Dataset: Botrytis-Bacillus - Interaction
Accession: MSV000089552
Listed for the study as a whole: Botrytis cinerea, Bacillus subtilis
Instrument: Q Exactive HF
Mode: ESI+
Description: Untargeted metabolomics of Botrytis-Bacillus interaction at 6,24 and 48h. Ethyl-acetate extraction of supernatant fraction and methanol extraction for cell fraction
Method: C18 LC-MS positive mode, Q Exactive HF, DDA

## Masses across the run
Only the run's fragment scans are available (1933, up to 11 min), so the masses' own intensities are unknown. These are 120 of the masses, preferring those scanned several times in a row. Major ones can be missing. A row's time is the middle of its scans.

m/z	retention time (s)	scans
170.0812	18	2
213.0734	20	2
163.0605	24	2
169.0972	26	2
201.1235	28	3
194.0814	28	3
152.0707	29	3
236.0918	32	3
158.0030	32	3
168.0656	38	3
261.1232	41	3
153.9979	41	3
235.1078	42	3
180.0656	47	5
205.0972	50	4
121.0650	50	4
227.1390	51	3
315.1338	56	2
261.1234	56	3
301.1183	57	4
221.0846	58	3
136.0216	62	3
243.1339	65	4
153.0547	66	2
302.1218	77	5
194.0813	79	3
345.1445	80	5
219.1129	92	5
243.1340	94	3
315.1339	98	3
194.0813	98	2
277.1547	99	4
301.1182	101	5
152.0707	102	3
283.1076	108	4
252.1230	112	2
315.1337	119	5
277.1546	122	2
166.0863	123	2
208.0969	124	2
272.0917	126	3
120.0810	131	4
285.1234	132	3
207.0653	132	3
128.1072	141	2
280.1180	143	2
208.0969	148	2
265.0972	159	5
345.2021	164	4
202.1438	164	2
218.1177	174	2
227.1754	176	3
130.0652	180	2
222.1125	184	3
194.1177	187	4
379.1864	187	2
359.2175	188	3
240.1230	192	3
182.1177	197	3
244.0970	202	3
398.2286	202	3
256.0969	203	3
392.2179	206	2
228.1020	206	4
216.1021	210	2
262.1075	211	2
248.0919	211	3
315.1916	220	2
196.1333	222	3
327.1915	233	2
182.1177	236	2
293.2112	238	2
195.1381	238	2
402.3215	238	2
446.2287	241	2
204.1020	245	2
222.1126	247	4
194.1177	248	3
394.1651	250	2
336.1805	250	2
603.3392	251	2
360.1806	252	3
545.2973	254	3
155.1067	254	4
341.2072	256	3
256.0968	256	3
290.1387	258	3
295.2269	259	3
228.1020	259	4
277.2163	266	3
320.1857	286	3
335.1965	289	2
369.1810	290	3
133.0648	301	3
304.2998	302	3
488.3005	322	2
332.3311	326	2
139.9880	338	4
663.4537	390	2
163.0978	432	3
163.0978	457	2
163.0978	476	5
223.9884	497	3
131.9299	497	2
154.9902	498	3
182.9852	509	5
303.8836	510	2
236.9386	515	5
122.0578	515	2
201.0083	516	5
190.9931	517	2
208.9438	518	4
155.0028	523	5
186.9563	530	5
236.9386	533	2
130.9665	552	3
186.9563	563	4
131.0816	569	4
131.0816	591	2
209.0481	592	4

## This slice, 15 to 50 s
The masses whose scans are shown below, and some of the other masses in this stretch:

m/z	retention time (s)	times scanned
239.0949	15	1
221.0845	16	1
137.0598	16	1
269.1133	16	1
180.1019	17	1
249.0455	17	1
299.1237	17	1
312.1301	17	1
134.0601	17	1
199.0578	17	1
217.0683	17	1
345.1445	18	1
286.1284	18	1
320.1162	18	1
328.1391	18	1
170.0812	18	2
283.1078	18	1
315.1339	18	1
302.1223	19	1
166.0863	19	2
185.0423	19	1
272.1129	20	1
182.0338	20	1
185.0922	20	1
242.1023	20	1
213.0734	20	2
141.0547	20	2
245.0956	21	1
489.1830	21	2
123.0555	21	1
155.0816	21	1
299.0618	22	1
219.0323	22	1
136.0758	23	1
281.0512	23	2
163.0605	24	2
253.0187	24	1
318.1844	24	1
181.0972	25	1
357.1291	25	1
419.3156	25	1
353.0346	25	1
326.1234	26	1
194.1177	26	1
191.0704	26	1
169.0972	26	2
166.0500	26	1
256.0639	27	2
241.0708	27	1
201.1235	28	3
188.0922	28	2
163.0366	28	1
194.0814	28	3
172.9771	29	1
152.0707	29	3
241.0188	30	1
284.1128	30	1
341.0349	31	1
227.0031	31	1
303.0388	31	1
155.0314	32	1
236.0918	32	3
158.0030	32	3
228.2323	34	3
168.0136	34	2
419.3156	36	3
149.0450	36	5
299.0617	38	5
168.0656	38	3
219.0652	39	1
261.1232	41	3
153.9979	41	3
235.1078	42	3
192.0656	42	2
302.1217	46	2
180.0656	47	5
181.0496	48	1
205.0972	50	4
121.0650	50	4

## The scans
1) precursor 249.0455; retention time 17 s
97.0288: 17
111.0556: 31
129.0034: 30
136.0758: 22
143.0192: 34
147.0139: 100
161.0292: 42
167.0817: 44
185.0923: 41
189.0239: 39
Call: Losses from the precursor: C2H4O2 to 189.0239. Formula: undetermined. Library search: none.

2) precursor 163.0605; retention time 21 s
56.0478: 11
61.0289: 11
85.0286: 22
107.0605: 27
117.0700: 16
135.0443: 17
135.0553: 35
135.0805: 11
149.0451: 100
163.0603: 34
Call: Reads as siloxane background ion.

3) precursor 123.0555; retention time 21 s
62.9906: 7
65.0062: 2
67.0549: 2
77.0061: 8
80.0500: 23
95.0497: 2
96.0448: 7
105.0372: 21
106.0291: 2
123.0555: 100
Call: Nicotinamide, NC(=O)c1cccnc1; C6H6N2O, [M+H]+. No standard was run.

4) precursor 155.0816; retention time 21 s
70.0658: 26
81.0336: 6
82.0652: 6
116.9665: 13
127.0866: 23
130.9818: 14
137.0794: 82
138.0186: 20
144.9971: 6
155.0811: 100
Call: Composition C7H11N2O2+; not identified further.

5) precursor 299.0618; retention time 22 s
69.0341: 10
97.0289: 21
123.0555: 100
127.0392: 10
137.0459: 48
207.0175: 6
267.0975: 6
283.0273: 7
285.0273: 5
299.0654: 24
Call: Candidate ion formulas, none certain: C10H11N4O7+ 0.58. The first would be C10H10N4O7 as [M+H]+. Assuming C10H11N4O7+: fragments: 137.0459 C5H5N4O+, 127.0392 C6H7O3+, 123.0555 C6H7N2O+, 97.0289 C5H5O2+, 69.0341 C4H5O+. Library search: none.

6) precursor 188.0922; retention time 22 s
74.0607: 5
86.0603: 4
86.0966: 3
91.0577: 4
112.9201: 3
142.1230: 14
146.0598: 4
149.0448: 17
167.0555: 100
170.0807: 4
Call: Reads as siloxane background ion.

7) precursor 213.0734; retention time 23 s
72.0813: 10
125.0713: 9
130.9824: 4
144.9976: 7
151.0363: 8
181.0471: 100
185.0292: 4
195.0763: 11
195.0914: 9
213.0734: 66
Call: Likely formula C8H14O5 ([M+Na]+, ion C8H14NaO5+).
Peaks:
- 151.0363 C6H8NaO3+ loss of C2H6O2
- 181.0471 C7H10NaO4+ loss of CH4O
- 213.0734 C8H14NaO5+ (precursor)

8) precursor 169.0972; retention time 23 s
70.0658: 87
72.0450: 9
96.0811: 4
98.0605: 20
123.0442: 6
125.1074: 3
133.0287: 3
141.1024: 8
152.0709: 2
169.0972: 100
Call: [M+H]+ of C8H12N2O2, probably Cyclo(-Ala-Pro), CC1N=C(O)C2CCCN2C1=O. Class: Carboxylic acids and derivatives.
Possible structures for C8H12N2O2 [M+H]+ (probability):
- Cyclo(-Ala-Pro), CC1N=C(O)C2CCCN2C1=O 0.70
- none of these 0.30
Peaks:
- 70.0658 C4H8N+ pyrrolinium (proline/pyrrolidine immonium)
- 72.0450 C3H6NO+ loss of C5H7NO
- 96.0811 C6H10N+ loss of C2H3NO2
- 98.0605 C5H8NO+ loss of C3H5NO
- 123.0442 C7H7O2+ loss of CH6N2
- 141.1024 C7H13N2O+ loss of CO
- 169.0972 C8H13N2O2+ (precursor)

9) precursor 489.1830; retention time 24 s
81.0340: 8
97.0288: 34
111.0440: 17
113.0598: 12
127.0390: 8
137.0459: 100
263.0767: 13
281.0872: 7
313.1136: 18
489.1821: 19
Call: Likely formula C19H28N4O11 ([M+H]+, ion C19H29N4O11+).
Peaks:
- 81.0340 C5H5O+
- 97.0288 C5H5O2+
- 111.0440 C6H7O2+
- 113.0598 C6H9O2+
- 127.0390 C6H7O3+
- 137.0459 C5H5N4O+
- 263.0767 C10H15O8+
- 281.0872 C10H17O9+
- 313.1136 C11H21O10+
- 489.1821 C19H29N4O11+ (precursor)

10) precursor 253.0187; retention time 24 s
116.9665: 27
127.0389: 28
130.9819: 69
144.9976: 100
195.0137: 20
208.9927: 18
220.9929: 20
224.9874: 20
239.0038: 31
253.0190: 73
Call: Losses from the precursor: C2H4 to 224.9874, CH4O to 220.9929. Formula: undetermined. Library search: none.

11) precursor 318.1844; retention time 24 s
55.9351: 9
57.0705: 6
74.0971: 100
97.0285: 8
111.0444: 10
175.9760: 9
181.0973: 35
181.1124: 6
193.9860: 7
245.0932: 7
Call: Small ions: 111.0444 C6H7O2+, 97.0285 C5H5O2+, 74.0971 C4H12N+. Candidate ion formulas, none certain: C14H28N3O3S+ 0.40. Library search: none.

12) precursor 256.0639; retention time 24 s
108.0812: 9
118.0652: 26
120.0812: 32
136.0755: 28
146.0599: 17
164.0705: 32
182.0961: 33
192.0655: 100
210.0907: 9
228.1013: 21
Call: Small ions: 136.0755 C8H10NO+, 120.0812 C8H10N+, 118.0652 C8H8N+, 108.0812 C7H10N+. Formula: undetermined. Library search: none.

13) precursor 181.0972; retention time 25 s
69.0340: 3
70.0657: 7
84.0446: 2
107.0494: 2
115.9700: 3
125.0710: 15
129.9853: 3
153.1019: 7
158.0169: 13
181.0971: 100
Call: Ion formula probably C9H13N2O2+.
Peaks:
- 69.0340 C4H5O+
- 70.0657 C4H8N+
- 84.0446 C4H6NO+ loss of C5H7NO
- 107.0494 C7H7O+ loss of C2H6N2O
- 125.0710 C6H9N2O+ loss of C3H4O
- 153.1019 C8H13N2O+ loss of CO
- 181.0971 C9H13N2O2+ (precursor)

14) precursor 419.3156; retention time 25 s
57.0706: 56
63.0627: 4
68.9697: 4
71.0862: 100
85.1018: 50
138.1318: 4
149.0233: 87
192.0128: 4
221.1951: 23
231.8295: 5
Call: Likely formula C26H42O4 ([M+H]+, ion C26H43O4+). Class: Benzene and substituted derivatives.
Peaks:
- 57.0706 C4H9+
- 71.0862 C5H11+
- 85.1018 C6H13+
- 149.0233 C8H5O3+

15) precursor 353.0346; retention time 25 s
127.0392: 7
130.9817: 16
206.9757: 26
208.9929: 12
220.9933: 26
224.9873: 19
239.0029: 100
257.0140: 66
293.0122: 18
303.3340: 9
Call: Losses from the precursor: C5H8O4 to 220.9933. Small ions: 127.0392 C6H7O3+. Formula: undetermined. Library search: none.

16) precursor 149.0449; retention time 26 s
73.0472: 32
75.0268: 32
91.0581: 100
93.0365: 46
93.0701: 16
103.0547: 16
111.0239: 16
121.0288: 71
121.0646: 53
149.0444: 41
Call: Formula: undetermined. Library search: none.

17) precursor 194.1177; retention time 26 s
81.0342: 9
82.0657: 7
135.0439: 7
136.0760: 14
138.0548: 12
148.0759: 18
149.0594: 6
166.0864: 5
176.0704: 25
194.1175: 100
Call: Likely formula C11H15NO2 ([M+H]+, ion C11H16NO2+).
Possible structures for C11H15NO2 [M+H]+ (probability):
- Butyl 4-aminobenzoate, CCCCOC(=O)c1ccc(N)cc1 0.06
- 4-(Butylamino)benzoic acid, CCCCNc1ccc(C(=O)O)cc1 0.04
- none of these 0.90
Peaks:
- 81.0342 C5H5O+
- 82.0657 C5H8N+
- 135.0439 C8H7O2+ loss of C3H9N
- 136.0760 C8H10NO+ loss of C3H6O
- 138.0548 C7H8NO2+ loss of C4H8
- 148.0759 C9H10NO+ loss of C2H6O
- 149.0594 C9H9O2+ loss of C2H7N
- 166.0864 C9H12NO2+ loss of C2H4
- 194.1175 C11H16NO2+ (precursor)

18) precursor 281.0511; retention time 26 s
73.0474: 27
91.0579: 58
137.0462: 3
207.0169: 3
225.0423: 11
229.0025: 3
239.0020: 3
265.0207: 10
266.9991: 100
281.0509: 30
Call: Reads as siloxane background ion.

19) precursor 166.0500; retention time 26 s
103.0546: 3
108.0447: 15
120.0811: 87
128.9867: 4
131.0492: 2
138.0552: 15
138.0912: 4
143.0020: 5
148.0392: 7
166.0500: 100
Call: Likely formula C8H7NO3 ([M+H]+, ion C8H8NO3+).

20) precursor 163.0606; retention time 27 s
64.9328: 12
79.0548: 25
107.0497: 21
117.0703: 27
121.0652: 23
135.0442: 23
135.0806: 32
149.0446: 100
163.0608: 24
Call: Reads as siloxane background ion.

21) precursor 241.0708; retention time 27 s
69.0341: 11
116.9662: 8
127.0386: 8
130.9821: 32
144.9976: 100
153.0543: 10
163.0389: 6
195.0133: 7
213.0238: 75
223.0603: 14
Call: Composition C11H13O6+; not identified further. Much of the strong signal is not assigned to this ion.

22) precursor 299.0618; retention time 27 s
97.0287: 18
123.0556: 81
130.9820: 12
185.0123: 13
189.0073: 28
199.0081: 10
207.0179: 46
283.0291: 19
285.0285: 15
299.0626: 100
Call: Small ions: 97.0287 C5H5O2+. Formula: undetermined. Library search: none.

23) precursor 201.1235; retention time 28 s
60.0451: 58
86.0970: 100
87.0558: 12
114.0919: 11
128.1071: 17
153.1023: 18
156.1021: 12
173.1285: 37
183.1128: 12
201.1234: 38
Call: Likely formula C9H16N2O3 ([M+H]+, ion C9H17N2O3+). Class: Carboxylic acids and derivatives.
Peaks:
- 60.0451 C2H6NO+
- 86.0970 C5H12N+
- 87.0558 C3H7N2O+
- 114.0919 C6H12NO+ loss of C3H5NO2
- 128.1071 C7H14NO+ loss of C2H3NO2
- 153.1023 C8H13N2O+ loss of CH4O2
- 156.1021 C8H14NO2+ loss of CH3NO
- 173.1285 C8H17N2O2+ loss of CO
- 183.1128 C9H15N2O2+ loss of H2O
- 201.1234 C9H17N2O3+ (precursor)

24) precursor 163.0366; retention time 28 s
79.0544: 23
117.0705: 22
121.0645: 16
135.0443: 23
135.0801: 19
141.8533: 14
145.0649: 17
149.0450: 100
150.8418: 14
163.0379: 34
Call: Composition C7H8NaO3+; not identified further. This ion alone may not settle the call. Much of the strong signal is not assigned to this ion.

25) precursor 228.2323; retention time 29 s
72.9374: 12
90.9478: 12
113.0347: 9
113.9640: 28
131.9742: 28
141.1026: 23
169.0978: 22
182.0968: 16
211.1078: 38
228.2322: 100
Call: Ion formula probably C14H30NO+. A better scan would help confirm this. Much of the strong signal is not assigned to this ion.

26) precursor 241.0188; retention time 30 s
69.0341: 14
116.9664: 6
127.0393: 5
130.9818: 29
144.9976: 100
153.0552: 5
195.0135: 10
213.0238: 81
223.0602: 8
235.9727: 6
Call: Losses from the precursor: CO to 213.0238. Small ions: 127.0393 C6H7O3+, 69.0341 C4H5O+. Formula: undetermined. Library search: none.

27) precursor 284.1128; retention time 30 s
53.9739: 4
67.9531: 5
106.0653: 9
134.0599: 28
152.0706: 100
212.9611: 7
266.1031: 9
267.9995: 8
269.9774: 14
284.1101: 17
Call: Likely formula C13H17NO6 ([M+H]+, ion C13H18NO6+).
Peaks:
- 106.0653 C7H8N+
- 134.0599 C8H8NO+
- 152.0706 C8H10NO2+
- 266.1031 C13H16NO5+ loss of H2O
- 284.1101 C13H18NO6+ (precursor)

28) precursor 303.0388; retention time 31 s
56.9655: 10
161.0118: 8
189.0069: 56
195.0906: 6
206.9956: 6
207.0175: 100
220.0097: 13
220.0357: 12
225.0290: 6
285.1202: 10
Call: Reads as metal adduct ion.

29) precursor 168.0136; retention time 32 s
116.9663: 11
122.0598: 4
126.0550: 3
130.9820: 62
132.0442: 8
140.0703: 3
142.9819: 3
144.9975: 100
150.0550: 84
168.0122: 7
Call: Reads as inorganic or metal-containing ion. A better scan would help confirm this.

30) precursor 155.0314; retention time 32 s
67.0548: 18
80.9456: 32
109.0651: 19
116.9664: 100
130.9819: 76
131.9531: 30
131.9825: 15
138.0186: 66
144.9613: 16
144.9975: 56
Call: Formula: undetermined. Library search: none.

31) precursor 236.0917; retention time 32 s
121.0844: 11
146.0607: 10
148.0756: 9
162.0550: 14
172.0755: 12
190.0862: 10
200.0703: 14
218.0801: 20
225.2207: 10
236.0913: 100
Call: Likely formula C12H13NO4 ([M+H]+, ion C12H14NO4+).
Peaks:
- 146.0607 C9H8NO+ loss of C3H6O3
- 148.0756 C9H10NO+ loss of C3H4O3
- 162.0550 C9H8NO2+ loss of C3H6O2
- 172.0755 C11H10NO+ loss of CH2O2 + H2O
- 190.0862 C11H12NO2+ loss of CH2O2
- 200.0703 C12H10NO2+ loss of 2 H2O
- 236.0913 C12H14NO4+ (precursor)

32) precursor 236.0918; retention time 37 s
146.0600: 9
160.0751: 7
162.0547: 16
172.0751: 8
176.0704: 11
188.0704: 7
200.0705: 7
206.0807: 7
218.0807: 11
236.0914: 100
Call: Likely formula C12H13NO4 ([M+H]+, ion C12H14NO4+).
Peaks:
- 146.0600 C9H8NO+ loss of C3H6O3
- 160.0751 C10H10NO+ loss of C2H4O3
- 162.0547 C9H8NO2+ loss of C3H6O2
- 176.0704 C10H10NO2+ loss of C2H4O2
- 188.0704 C11H10NO2+ loss of CH4O2
- 200.0705 C12H10NO2+ loss of 2 H2O
- 206.0807 C11H12NO3+ loss of CH2O
- 236.0914 C12H14NO4+ (precursor)

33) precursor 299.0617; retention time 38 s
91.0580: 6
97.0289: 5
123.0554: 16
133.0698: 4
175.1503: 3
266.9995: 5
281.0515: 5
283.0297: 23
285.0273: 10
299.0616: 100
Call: Losses from the precursor: H2O to 281.0515. Small ions: 97.0289 C5H5O2+. Formula: undetermined. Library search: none.

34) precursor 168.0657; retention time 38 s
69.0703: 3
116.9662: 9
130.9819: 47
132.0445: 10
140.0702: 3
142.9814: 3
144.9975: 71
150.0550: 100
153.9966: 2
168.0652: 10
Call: Likely formula C8H9NO3 ([M+H]+, ion C8H10NO3+).

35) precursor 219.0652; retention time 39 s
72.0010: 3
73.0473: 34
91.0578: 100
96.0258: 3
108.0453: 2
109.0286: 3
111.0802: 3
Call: Composition C12H11O4+; not identified further. This ion alone may not settle the call. Much of the strong signal is not assigned to this ion.

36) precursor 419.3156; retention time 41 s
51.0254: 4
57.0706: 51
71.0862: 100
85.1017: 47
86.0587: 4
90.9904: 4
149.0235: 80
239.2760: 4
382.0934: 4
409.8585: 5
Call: Likely formula C26H42O4 ([M+H]+, ion C26H43O4+). Class: Benzene and substituted derivatives.
Peaks:
- 57.0706 C4H9+
- 71.0862 C5H11+
- 85.1017 C6H13+
- 149.0235 C8H5O3+

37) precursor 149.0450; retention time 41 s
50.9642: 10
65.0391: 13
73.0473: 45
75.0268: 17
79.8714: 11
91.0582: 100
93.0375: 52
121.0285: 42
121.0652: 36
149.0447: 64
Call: Formula: undetermined. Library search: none.

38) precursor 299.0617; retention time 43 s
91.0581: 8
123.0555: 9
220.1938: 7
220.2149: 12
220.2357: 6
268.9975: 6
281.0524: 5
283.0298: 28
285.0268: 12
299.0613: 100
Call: Reads as metal adduct ion.

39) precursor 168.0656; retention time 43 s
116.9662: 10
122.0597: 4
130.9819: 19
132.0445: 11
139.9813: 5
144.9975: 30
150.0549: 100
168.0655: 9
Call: Likely formula C8H9NO3 ([M+H]+, ion C8H10NO3+).
Peaks:
- 132.0445 C8H6NO+ loss of 2 H2O
- 150.0549 C8H8NO2+ loss of H2O
- 168.0655 C8H10NO3+ (precursor)

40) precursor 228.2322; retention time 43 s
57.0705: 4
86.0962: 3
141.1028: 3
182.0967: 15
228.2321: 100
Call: Ion formula probably C14H30NO+.

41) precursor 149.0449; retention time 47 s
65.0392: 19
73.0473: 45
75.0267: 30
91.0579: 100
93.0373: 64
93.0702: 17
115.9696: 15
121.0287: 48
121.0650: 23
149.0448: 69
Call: Formula: undetermined. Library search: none.

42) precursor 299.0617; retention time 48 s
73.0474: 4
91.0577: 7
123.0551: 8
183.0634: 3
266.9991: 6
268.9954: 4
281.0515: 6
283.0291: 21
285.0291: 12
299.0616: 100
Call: Reads as metal adduct ion.

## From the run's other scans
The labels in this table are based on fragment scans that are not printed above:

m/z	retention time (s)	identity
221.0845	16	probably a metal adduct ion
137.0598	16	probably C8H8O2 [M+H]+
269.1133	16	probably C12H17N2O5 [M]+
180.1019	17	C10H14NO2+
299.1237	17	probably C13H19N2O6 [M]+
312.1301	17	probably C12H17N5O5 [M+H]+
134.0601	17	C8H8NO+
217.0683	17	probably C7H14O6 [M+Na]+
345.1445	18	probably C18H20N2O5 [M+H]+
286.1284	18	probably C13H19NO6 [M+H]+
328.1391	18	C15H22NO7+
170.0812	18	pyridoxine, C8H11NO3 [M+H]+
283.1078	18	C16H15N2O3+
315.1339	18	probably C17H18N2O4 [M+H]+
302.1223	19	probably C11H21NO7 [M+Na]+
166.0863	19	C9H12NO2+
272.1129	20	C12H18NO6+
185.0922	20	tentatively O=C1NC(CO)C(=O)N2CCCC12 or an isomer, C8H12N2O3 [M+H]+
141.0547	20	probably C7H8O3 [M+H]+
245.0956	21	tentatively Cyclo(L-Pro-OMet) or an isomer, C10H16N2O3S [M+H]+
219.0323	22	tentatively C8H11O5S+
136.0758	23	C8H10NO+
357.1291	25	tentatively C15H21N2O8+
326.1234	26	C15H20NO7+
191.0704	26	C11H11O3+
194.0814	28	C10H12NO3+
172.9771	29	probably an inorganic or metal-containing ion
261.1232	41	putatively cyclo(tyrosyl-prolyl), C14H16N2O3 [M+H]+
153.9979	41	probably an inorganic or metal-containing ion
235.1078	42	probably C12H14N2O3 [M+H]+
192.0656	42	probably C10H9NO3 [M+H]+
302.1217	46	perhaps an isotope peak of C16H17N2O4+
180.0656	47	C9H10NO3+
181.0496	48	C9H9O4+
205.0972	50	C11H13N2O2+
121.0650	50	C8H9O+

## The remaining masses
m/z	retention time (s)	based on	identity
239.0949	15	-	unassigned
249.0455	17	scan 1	unassigned
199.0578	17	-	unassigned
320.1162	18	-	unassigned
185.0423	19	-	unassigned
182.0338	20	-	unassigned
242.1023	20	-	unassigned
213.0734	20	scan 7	probably C8H14O5 [M+Na]+
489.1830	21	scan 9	probably C19H28N4O11 [M+H]+
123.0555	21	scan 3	likely Nicotinamide, C6H6N2O [M+H]+
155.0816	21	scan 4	probably C7H11N2O2+
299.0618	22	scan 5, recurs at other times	unassigned (perhaps background, or a peak's tail)
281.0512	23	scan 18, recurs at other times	probably a siloxane background ion (perhaps background, or a peak's tail)
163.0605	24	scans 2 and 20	probably a siloxane background ion
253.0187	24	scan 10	unassigned
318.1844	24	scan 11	unassigned
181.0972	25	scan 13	tentatively C9H13N2O2+
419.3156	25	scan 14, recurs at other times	probably C26H42O4 [M+H]+ (perhaps background, or a peak's tail)
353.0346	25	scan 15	unassigned
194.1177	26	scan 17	probably C11H15NO2 [M+H]+
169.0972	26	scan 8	likely Cyclo(-Ala-Pro), C8H12N2O2 [M+H]+
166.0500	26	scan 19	probably C8H7NO3 [M+H]+
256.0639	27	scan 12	unassigned
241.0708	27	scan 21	probably C11H13O6+ (the spectrum may be mixed)
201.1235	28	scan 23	probably C9H16N2O3 [M+H]+
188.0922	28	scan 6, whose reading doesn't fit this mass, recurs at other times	unassigned (perhaps background, or a peak's tail)
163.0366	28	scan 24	probably C7H8NaO3+ (the spectrum may be mixed)
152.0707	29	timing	probably [M+H-NH3]+ of the molecule that gives 169.0972 (likely Cyclo(-Ala-Pro))
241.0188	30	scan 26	unassigned
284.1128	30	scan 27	probably C13H17NO6 [M+H]+
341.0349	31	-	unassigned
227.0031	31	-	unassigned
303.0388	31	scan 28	probably a metal adduct ion
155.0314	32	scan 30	unassigned
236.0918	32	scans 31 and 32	probably C12H13NO4 [M+H]+
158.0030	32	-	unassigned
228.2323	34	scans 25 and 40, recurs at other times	tentatively C14H30NO+ (the spectrum may be mixed) (perhaps background, or a peak's tail)
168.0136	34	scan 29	probably an inorganic or metal-containing ion
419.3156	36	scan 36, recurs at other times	probably C26H42O4 [M+H]+ (perhaps background, or a peak's tail)
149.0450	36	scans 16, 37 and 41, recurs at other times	unassigned (perhaps background, or a peak's tail)
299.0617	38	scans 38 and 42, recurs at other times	probably a metal adduct ion (perhaps background, or a peak's tail)
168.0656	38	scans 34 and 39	probably C8H9NO3 [M+H]+
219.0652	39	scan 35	probably C12H11O4+ (the spectrum may be mixed)

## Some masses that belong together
- At 26 s, 2 masses probably come from one molecule, likely Cyclo(-Ala-Pro) (C8H12N2O2): 169.0972 [M+H]+ and 152.0707 [M+H-NH3]+.